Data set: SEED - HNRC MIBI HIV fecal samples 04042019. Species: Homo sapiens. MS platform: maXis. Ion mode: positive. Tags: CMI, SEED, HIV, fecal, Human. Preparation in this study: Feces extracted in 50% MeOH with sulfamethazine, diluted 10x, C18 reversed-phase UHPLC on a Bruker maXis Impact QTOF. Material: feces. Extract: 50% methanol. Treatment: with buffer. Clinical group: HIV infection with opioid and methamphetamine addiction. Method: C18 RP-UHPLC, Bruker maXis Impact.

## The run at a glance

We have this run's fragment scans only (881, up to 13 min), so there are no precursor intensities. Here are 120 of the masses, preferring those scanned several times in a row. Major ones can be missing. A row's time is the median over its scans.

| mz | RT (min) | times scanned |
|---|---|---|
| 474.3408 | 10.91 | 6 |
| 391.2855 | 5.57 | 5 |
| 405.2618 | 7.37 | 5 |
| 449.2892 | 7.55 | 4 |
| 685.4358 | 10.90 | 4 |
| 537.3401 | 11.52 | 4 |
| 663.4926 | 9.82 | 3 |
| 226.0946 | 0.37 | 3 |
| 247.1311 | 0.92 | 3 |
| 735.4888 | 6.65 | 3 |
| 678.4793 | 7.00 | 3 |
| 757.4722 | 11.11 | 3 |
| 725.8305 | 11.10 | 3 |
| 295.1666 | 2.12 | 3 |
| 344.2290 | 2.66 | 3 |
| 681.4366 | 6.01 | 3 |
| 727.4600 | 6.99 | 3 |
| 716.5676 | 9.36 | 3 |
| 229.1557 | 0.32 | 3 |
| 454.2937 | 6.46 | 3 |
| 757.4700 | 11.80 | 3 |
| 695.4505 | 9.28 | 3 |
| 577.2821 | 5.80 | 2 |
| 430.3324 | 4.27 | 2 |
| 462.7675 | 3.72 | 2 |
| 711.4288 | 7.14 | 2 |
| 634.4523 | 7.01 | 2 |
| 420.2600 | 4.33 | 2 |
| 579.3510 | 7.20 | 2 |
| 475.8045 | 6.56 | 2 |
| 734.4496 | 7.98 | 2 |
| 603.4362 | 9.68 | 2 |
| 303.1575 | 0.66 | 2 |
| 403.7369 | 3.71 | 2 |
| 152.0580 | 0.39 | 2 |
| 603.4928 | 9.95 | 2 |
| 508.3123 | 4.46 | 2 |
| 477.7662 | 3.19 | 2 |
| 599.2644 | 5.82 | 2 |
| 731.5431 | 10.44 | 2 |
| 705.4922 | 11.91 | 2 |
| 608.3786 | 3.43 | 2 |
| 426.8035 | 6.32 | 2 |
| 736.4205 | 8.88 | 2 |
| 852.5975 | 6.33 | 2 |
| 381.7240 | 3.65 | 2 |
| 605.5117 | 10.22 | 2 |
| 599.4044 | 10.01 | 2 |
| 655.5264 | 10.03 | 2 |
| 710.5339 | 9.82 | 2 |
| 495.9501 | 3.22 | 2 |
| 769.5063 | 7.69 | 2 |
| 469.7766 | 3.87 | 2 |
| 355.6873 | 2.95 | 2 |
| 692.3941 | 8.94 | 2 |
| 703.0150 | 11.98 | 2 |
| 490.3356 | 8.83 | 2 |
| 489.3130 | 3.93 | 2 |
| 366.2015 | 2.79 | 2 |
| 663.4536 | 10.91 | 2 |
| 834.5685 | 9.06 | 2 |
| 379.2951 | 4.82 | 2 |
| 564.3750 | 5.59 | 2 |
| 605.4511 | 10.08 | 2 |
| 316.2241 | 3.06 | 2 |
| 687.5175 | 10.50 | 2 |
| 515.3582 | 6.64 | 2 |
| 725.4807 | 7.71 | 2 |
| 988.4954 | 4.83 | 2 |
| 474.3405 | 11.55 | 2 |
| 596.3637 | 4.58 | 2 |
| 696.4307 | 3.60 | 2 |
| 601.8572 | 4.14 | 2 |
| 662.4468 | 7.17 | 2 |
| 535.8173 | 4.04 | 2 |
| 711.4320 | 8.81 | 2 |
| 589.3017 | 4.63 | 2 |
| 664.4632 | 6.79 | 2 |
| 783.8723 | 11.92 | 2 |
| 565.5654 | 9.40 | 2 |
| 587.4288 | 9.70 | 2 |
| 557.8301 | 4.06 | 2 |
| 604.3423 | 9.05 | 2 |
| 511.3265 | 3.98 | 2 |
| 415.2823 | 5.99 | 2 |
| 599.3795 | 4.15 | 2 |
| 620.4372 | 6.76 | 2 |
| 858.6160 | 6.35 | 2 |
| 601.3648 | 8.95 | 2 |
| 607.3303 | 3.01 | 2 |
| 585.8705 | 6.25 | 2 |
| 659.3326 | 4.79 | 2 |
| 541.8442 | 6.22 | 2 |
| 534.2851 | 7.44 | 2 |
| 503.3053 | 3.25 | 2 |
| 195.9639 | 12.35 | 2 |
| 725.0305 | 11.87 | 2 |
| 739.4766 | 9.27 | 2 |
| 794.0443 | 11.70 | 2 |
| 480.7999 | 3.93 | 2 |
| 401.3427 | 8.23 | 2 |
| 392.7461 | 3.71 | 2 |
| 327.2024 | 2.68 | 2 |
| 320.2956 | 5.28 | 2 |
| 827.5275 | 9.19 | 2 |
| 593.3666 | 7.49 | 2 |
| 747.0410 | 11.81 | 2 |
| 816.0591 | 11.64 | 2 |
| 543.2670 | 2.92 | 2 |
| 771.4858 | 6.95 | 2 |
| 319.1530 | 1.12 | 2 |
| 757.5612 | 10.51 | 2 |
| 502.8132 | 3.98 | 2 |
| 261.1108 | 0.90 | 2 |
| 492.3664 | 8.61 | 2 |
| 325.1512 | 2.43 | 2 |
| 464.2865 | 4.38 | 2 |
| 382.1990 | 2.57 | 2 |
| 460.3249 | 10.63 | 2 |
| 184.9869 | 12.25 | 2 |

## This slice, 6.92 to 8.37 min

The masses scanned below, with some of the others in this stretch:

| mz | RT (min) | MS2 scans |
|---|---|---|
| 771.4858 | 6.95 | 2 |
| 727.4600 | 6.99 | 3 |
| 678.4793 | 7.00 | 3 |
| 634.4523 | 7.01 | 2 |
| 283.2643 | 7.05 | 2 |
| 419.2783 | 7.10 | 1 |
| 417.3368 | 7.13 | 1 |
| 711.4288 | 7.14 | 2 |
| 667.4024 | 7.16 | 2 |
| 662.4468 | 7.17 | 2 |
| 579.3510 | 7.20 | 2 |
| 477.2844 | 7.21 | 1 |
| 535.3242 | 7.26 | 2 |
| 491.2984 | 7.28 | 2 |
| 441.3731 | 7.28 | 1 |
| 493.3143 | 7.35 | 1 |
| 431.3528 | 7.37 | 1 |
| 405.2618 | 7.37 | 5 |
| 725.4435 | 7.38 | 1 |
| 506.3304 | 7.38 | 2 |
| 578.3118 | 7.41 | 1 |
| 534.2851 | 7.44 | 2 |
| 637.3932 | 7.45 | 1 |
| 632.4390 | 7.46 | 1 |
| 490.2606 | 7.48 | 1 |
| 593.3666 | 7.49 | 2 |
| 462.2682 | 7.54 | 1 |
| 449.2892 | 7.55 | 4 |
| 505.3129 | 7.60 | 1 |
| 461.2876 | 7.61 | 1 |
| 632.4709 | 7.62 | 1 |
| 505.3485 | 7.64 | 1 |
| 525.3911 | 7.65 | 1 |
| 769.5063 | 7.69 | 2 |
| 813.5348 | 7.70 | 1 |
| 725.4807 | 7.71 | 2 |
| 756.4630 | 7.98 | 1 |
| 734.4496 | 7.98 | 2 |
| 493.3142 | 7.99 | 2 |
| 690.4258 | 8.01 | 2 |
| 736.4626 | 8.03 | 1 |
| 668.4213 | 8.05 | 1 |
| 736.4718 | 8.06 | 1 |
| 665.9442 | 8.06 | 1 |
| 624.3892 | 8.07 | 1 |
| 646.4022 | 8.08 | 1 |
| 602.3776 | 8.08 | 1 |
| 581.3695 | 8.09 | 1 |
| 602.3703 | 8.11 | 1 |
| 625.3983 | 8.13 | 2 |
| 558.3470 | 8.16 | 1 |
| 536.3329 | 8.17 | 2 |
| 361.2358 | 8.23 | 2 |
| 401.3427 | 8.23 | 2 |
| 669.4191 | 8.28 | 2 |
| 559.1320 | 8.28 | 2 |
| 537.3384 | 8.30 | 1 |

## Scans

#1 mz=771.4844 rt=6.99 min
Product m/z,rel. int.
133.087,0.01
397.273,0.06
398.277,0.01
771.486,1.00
Ion C39H72NaO13+, likely [M+Na]+ of C39H72O13; structure open. This ion alone may not settle the call.
Fragment ions: m/z 133.087 C6H13O3+; m/z 771.486 precursor

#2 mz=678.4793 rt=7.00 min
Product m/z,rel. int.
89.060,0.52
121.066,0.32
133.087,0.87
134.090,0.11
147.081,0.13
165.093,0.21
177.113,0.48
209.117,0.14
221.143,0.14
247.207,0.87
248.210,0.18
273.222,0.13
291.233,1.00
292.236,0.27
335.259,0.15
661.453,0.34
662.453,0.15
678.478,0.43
Best ion formula, uncertain: C35H68NO11+.
Fragment ions: m/z 89.060 C4H9O2+; m/z 121.066 C8H9O+; m/z 133.087 C6H13O3+; m/z 147.081 C10H11O+; m/z 165.093 C10H13O2+; m/z 177.113 C8H17O4+; m/z 209.117 C12H17O3+; m/z 247.207 C17H27O+; m/z 273.222 C19H29O+; m/z 291.233 C19H31O2+; m/z 335.259 C21H35O3+; m/z 661.453 C35H65O11+ (NH3 lost); m/z 678.478 precursor

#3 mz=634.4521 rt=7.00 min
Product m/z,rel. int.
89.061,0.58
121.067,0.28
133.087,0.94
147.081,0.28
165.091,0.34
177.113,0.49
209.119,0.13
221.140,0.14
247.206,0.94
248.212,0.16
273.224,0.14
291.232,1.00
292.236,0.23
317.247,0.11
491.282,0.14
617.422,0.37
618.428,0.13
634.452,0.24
Composition C33H64NO10+; not identified further.
Fragment ions: m/z 89.061 C4H9O2+; m/z 121.067 C8H9O+; m/z 133.087 C6H13O3+; m/z 147.081 C10H11O+; m/z 165.091 C10H13O2+; m/z 177.113 C8H17O4+; m/z 209.119 C12H17O3+; m/z 221.140 C10H21O5+; m/z 247.206 C17H27O+; m/z 273.224 C19H29O+; m/z 291.232 C19H31O2+; m/z 317.247 C21H33O2+; m/z 618.428 C32H60NO10+ (CH4 lost); m/z 634.452 precursor

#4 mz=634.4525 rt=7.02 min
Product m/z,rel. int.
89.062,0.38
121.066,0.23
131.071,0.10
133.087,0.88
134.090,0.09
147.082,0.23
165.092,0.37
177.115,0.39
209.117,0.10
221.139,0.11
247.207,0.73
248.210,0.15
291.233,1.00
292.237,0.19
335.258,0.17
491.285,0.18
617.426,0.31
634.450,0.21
Tentative: Nonoxynol-9 (C33H60O10, [M+NH4]+), CCCCCCCCCc1ccc(OCCOCCOCCOCCOCCOCCOCCOCCOCCO)cc1, or a close isomer.
Fragment ions: m/z 89.062 C4H9O2+; m/z 121.066 C8H9O+; m/z 131.071 C6H11O3+; m/z 133.087 C6H13O3+; m/z 147.082 C10H11O+; m/z 165.092 C10H13O2+; m/z 177.115 C8H17O4+; m/z 209.117 C12H17O3+; m/z 221.139 C10H21O5+; m/z 247.207 C17H27O+; m/z 291.233 C19H31O2+; m/z 335.258 C21H35O3+; m/z 491.285 C24H43O10+ (C9H21N lost); m/z 617.426 C33H61O10+ (NH3 lost); m/z 634.450 precursor

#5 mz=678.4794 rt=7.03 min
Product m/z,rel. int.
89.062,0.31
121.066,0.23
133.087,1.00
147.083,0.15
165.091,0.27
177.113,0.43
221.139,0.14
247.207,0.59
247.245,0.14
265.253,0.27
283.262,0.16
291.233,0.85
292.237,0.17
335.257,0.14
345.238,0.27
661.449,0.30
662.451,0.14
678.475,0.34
Tentatively CCCCCCCCCc1ccc(OCCOCCOCCOCCOCCOCCOCCOCCOCCOCCO)cc1 or a related isomer (C35H64O11, [M+NH4]+).
Fragment ions: m/z 89.062 C4H9O2+; m/z 121.066 C8H9O+; m/z 133.087 C6H13O3+; m/z 165.091 C10H13O2+; m/z 177.113 C8H17O4+; m/z 221.139 C10H21O5+; m/z 247.207 C17H27O+; m/z 247.245 C18H31+; m/z 265.253 C18H33O+; m/z 291.233 C19H31O2+
Structure candidates for C35H64O11 [M+NH4]+, most likely first: CCCCCCCCCc1ccc(OCCOCCOCCOCCOCCOCCOCCOCCOCCOCCO)cc1, p=27%; CCCCCCC(C)(C)c1ccc(OCCOCCOCCOCCOCCOCCOCCOCCOCCOCCO)cc1, p=16%; CC(C)CC(C)CC(C)c1ccc(OCCOCCOCCOCCOCCOCCOCCOCCOCCOCCO)cc1, p=4%; something else, p=53%

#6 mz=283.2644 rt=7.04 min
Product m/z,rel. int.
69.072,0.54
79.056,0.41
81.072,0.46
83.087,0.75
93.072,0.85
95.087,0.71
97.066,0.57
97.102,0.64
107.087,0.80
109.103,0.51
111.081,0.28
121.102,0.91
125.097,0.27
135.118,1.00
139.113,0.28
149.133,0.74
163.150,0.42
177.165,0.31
Composition C18H35O2+; not identified further. Class: Fatty Acyls.
Fragment ions: m/z 79.056 C6H7+; m/z 81.072 C6H9+; m/z 83.087 C6H11+; m/z 93.072 C7H9+; m/z 95.087 C7H11+ (C11H24O2 lost); m/z 97.066 C6H9O+ (C12H26O lost); m/z 97.102 C7H13+ (C11H22O2 lost); m/z 107.087 C8H11+; m/z 109.103 C8H13+ (C10H22O2 lost); m/z 111.081 C7H11O+ (C11H24O lost); m/z 121.102 C9H13+; m/z 125.097 C8H13O+ (C10H22O lost); m/z 135.118 C10H15+; m/z 139.113 C9H15O+ (C9H20O lost); m/z 149.133 C11H17+

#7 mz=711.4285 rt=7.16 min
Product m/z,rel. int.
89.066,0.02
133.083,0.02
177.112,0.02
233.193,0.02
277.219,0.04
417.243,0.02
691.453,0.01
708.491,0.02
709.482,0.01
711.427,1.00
Best ion formula, uncertain: C36H64NaO12+. This ion alone may not settle the call.

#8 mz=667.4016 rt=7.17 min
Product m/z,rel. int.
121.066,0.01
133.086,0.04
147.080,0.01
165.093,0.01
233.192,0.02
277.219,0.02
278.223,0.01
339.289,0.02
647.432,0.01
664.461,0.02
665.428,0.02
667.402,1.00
Tentatively CCCCCCCCc1ccc(OCCOCCOCCOCCOCCOCCOCCOCCOCCOC(C)=O)cc1 or a related isomer (C34H60O11, [M+Na]+). This ion alone may not settle the call.
Fragment ions: m/z 121.066 C8H9O+; m/z 133.086 C6H13O3+; m/z 165.093 C10H13O2+; m/z 233.192 C16H25O+; m/z 277.219 C18H29O2+; m/z 339.289 C19H40NaO3+; m/z 667.402 precursor

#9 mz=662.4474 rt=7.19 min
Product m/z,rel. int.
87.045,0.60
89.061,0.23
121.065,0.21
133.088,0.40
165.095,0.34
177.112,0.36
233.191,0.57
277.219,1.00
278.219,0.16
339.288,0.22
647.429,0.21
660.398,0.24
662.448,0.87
Appears at about the same time as scan 8, and the two masses fit one molecule, C34H60O11, as [M+Na]+ there and [M+NH4]+ here. The ion is then C34H64NO11+.
Fragment ions: m/z 87.045 C4H7O2+; m/z 89.061 C4H9O2+; m/z 121.065 C8H9O+; m/z 133.088 C6H13O3+; m/z 177.112 C8H17O4+; m/z 233.191 C16H25O+; m/z 277.219 C18H29O2+; m/z 662.448 precursor

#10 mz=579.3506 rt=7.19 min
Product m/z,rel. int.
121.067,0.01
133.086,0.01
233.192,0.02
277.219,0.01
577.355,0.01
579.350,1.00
Ion C30H52NaO9+, likely [M+Na]+ of C30H52O9; structure open. This ion alone may not settle the call.
Fragment ions: m/z 121.067 C8H9O+; m/z 133.086 C6H13O3+; m/z 233.192 C16H25O+; m/z 277.219 C18H29O2+; m/z 579.350 precursor

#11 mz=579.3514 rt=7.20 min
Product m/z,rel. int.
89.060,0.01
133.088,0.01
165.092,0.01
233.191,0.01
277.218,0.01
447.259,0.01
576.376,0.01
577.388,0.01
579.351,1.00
Ion C30H52NaO9+, likely [M+Na]+ of C30H52O9; structure open. This ion alone may not settle the call.
Fragment ions: m/z 89.060 C4H9O2+; m/z 133.088 C6H13O3+; m/z 165.092 C10H13O2+; m/z 579.351 precursor

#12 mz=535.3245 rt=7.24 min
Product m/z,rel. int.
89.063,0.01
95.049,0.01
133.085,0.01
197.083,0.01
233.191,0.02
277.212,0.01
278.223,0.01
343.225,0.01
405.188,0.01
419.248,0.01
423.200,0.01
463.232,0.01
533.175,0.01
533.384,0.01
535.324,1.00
Best ion formula, uncertain: C28H48NaO8+. This scan alone may not settle the call.
Fragment ions: m/z 197.083 C10H13O4+; m/z 343.225 C20H32NaO3+ (C8H16O5 lost); m/z 405.188 C20H30NaO7+ (C8H18O lost); m/z 423.200 C20H32NaO8+ (C8H16 lost); m/z 463.232 C23H36NaO8+ (C5H12 lost); m/z 535.324 precursor

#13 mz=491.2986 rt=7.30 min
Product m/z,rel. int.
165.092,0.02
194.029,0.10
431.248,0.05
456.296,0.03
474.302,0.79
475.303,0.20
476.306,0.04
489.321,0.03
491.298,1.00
Ion C26H44NaO7+, likely [M+Na]+ of C26H44O7; structure open. This scan alone may not settle the call.

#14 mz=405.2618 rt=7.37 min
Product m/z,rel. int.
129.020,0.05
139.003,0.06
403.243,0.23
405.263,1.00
Composition C22H38NaO5+; not identified further. This ion alone may not settle the call.

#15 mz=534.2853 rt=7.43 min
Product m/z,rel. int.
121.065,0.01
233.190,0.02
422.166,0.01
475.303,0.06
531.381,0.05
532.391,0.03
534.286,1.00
Best ion formula, uncertain: C27H45NNaO6S+. This scan alone may not settle the call.
Fragment ions: m/z 121.065 C8H9O+; m/z 422.166 C19H29NNaO6S+ (C8H16 lost); m/z 475.303 C26H44NaO6+ (CHNS lost); m/z 534.286 precursor

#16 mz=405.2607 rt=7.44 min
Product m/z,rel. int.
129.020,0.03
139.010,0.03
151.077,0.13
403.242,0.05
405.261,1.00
Best ion formula, uncertain: C22H38NaO5+. This scan alone may not settle the call.
Fragment ions: m/z 129.020 C5H5O4+; m/z 151.077 C9H11O2+; m/z 405.261 precursor
Structure candidates for C22H38O5 [M+Na]+, most likely first: misoprostol, CCCCC(C)(O)CC=CC1C(O)CC(=O)C1CCCCCCC(=O)OC, p=17%; 4-(12-hydroxyoctadec-9-enoxy)-4-oxobut-2-enoic acid, CCCCCCC(O)CC=CCCCCCCCCOC(=O)C=CC(=O)O, p=3%; something else, p=80%

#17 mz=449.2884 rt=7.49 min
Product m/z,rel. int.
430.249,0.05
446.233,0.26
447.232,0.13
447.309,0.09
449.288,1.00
Composition C24H42NaO6+; not identified further. This ion alone may not settle the call.

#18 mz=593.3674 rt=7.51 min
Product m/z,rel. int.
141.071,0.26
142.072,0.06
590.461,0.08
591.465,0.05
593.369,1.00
Ion C31H54NaO9+, likely [M+Na]+ of C31H54O9; structure open. This ion alone may not settle the call.
Fragment ions: m/z 141.071 C11H9+; m/z 593.369 precursor

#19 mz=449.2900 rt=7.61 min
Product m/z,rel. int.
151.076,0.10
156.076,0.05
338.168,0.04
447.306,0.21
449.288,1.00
Best ion formula, uncertain: C24H42NaO6+. This ion alone may not settle the call.

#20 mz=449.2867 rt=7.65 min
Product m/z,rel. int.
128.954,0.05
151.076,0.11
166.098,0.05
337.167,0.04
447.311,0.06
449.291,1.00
Best ion formula, uncertain: C24H42NaO6+. This ion alone may not settle the call.
Fragment ions: m/z 151.076 C9H11O2+; m/z 337.167 C16H26NaO6+ (C8H16 lost); m/z 449.291 precursor

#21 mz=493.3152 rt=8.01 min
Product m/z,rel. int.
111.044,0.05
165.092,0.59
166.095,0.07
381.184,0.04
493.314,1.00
Best ion formula, uncertain: C26H46NaO7+. This ion alone may not settle the call.
Fragment ions: m/z 111.044 C6H7O2+; m/z 165.092 C10H13O2+; m/z 493.314 precursor

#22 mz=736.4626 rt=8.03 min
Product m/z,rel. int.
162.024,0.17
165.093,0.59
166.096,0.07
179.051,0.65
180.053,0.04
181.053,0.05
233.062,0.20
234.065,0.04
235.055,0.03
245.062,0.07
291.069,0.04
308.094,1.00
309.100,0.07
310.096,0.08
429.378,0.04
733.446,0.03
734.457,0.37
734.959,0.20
Ion C39H66N3O8S+, likely [M+H]+ of C39H65N3O8S; structure open. This scan alone may not settle the call.
Fragment ions: m/z 162.024 C5H8NO3S+; m/z 165.093 C10H13O2+

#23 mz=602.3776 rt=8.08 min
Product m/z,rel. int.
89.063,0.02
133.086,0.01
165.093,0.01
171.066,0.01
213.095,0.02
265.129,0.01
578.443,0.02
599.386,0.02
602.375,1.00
Best ion formula, uncertain: C27H56NO13+.

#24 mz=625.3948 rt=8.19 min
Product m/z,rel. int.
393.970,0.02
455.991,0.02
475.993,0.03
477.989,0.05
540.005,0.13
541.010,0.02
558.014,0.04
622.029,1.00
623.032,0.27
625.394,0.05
Best ion formula, uncertain: C32H58NaO10+. This ion alone may not settle the call. Some main peaks are unassigned, so the spectrum may be mixed.

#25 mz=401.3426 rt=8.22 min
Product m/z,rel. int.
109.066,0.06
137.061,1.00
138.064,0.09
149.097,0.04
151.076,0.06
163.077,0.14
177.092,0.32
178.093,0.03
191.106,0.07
Composition C27H45O2+; not identified further.
Fragment ions: m/z 109.066 C7H9O+; m/z 137.061 C8H9O2+; m/z 151.076 C9H11O2+; m/z 163.077 C10H11O2+; m/z 177.092 C11H13O2+

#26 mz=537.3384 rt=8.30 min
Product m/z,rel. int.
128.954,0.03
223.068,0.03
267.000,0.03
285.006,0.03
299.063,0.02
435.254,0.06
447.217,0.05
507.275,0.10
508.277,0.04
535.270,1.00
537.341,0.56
Best ion formula, uncertain: C28H50NaO8+. This ion alone may not settle the call. Some main peaks are unassigned, so the spectrum may be mixed.

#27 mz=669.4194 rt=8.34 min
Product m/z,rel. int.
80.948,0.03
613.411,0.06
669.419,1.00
Composition C34H62NaO11+; not identified further. This ion alone may not settle the call.

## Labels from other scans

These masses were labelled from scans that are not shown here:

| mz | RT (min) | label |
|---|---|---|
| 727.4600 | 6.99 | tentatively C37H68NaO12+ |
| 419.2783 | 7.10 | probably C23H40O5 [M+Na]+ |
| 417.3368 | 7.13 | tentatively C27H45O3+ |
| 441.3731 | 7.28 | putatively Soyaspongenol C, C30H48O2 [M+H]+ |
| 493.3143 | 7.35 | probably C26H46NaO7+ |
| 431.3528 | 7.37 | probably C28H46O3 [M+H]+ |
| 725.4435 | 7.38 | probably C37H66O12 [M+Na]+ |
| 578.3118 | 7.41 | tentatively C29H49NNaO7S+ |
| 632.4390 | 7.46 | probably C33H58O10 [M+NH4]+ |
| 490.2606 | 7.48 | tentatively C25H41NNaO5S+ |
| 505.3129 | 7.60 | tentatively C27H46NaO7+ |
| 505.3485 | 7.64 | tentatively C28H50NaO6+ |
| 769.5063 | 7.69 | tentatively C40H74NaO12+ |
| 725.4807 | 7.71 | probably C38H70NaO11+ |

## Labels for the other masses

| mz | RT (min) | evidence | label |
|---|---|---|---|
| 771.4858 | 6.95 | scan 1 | probably C39H72O13 [M+Na]+ |
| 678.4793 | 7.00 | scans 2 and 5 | tentatively CCCCCCCCCc1ccc(OCCOCCOCCOCCOCCOCCOCCOCCOCCOCCO)cc1 or an isomer, C35H64O11 [M+NH4]+, usually a lab contaminant |
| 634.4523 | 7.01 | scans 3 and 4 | tentatively Nonoxynol-9 or an isomer, C33H60O10 [M+NH4]+, usually a lab contaminant |
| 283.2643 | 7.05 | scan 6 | C18H35O2+ |
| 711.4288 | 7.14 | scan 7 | tentatively C36H64NaO12+ |
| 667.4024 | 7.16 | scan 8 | tentatively CCCCCCCCc1ccc(OCCOCCOCCOCCOCCOCCOCCOCCOCCOC(C)=O)cc1 or an isomer, C34H60O11 [M+Na]+, usually a lab contaminant |
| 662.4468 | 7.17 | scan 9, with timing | probably [M+NH4]+ of the molecule that gives 667.4024 (C34H60O11), usually a lab contaminant |
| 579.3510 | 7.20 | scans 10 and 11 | probably C30H52O9 [M+Na]+ |
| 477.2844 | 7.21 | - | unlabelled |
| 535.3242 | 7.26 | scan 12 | tentatively C28H48NaO8+ |
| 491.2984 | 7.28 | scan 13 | probably C26H44O7 [M+Na]+ |
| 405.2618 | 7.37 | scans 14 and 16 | probably C22H38NaO5+ |
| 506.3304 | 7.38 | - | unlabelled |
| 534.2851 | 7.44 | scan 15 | tentatively C27H45NNaO6S+ |
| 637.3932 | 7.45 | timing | probably [M+Na]+ of the molecule that gives 632.4390 (C33H58O10) |
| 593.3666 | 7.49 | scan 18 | probably C31H54O9 [M+Na]+ |
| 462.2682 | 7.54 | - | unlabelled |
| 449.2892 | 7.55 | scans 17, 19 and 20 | probably C24H42NaO6+ |
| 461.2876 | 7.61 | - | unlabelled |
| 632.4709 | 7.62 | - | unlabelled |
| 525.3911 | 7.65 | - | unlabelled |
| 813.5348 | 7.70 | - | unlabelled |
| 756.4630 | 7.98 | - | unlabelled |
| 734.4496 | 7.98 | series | probably an ethoxylated polymer, one of a series with steps of C2H4O |
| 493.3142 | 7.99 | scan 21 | tentatively C26H46NaO7+ |
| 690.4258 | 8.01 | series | probably an ethoxylated polymer, one of a series with steps of C2H4O |
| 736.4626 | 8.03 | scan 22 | probably C39H65N3O8S [M+H]+ |
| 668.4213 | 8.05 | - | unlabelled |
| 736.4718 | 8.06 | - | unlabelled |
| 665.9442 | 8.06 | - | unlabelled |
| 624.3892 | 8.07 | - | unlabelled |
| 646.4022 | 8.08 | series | probably an ethoxylated polymer, one of a series with steps of C2H4O |
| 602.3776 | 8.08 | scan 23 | tentatively C27H56NO13+, in a PEG-type series, so probably a contaminant |
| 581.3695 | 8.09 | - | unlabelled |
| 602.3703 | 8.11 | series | probably an ethoxylated polymer, one of a series with steps of C2H4O |
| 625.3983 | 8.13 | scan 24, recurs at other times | tentatively C32H58NaO10+ (the spectrum may be mixed) (perhaps background, or a peak's tail) |
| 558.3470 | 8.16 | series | probably an ethoxylated polymer, one of a series with steps of C2H4O |
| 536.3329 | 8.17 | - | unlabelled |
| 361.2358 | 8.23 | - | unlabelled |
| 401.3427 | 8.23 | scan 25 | C27H45O2+ |
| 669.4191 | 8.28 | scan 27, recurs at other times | probably C34H62NaO11+ (perhaps background, or a peak's tail) |
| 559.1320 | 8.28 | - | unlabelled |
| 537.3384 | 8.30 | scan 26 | tentatively C28H50NaO8+ (the spectrum may be mixed) |

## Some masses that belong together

- At 7.16 min, 2 masses probably come from one molecule, tentatively CCCCCCCCc1ccc(OCCOCCOCCOCCOCCOCCOCCOCCOCCOC(C)=O)cc1 or an isomer (C34H60O11), usually a lab contaminant: 667.4024 [M+Na]+ and 662.4468 [M+NH4]+.
- At 7.46 min, 2 masses probably come from one molecule, C33H58O10: 632.4390 [M+NH4]+ and 637.3932 [M+Na]+.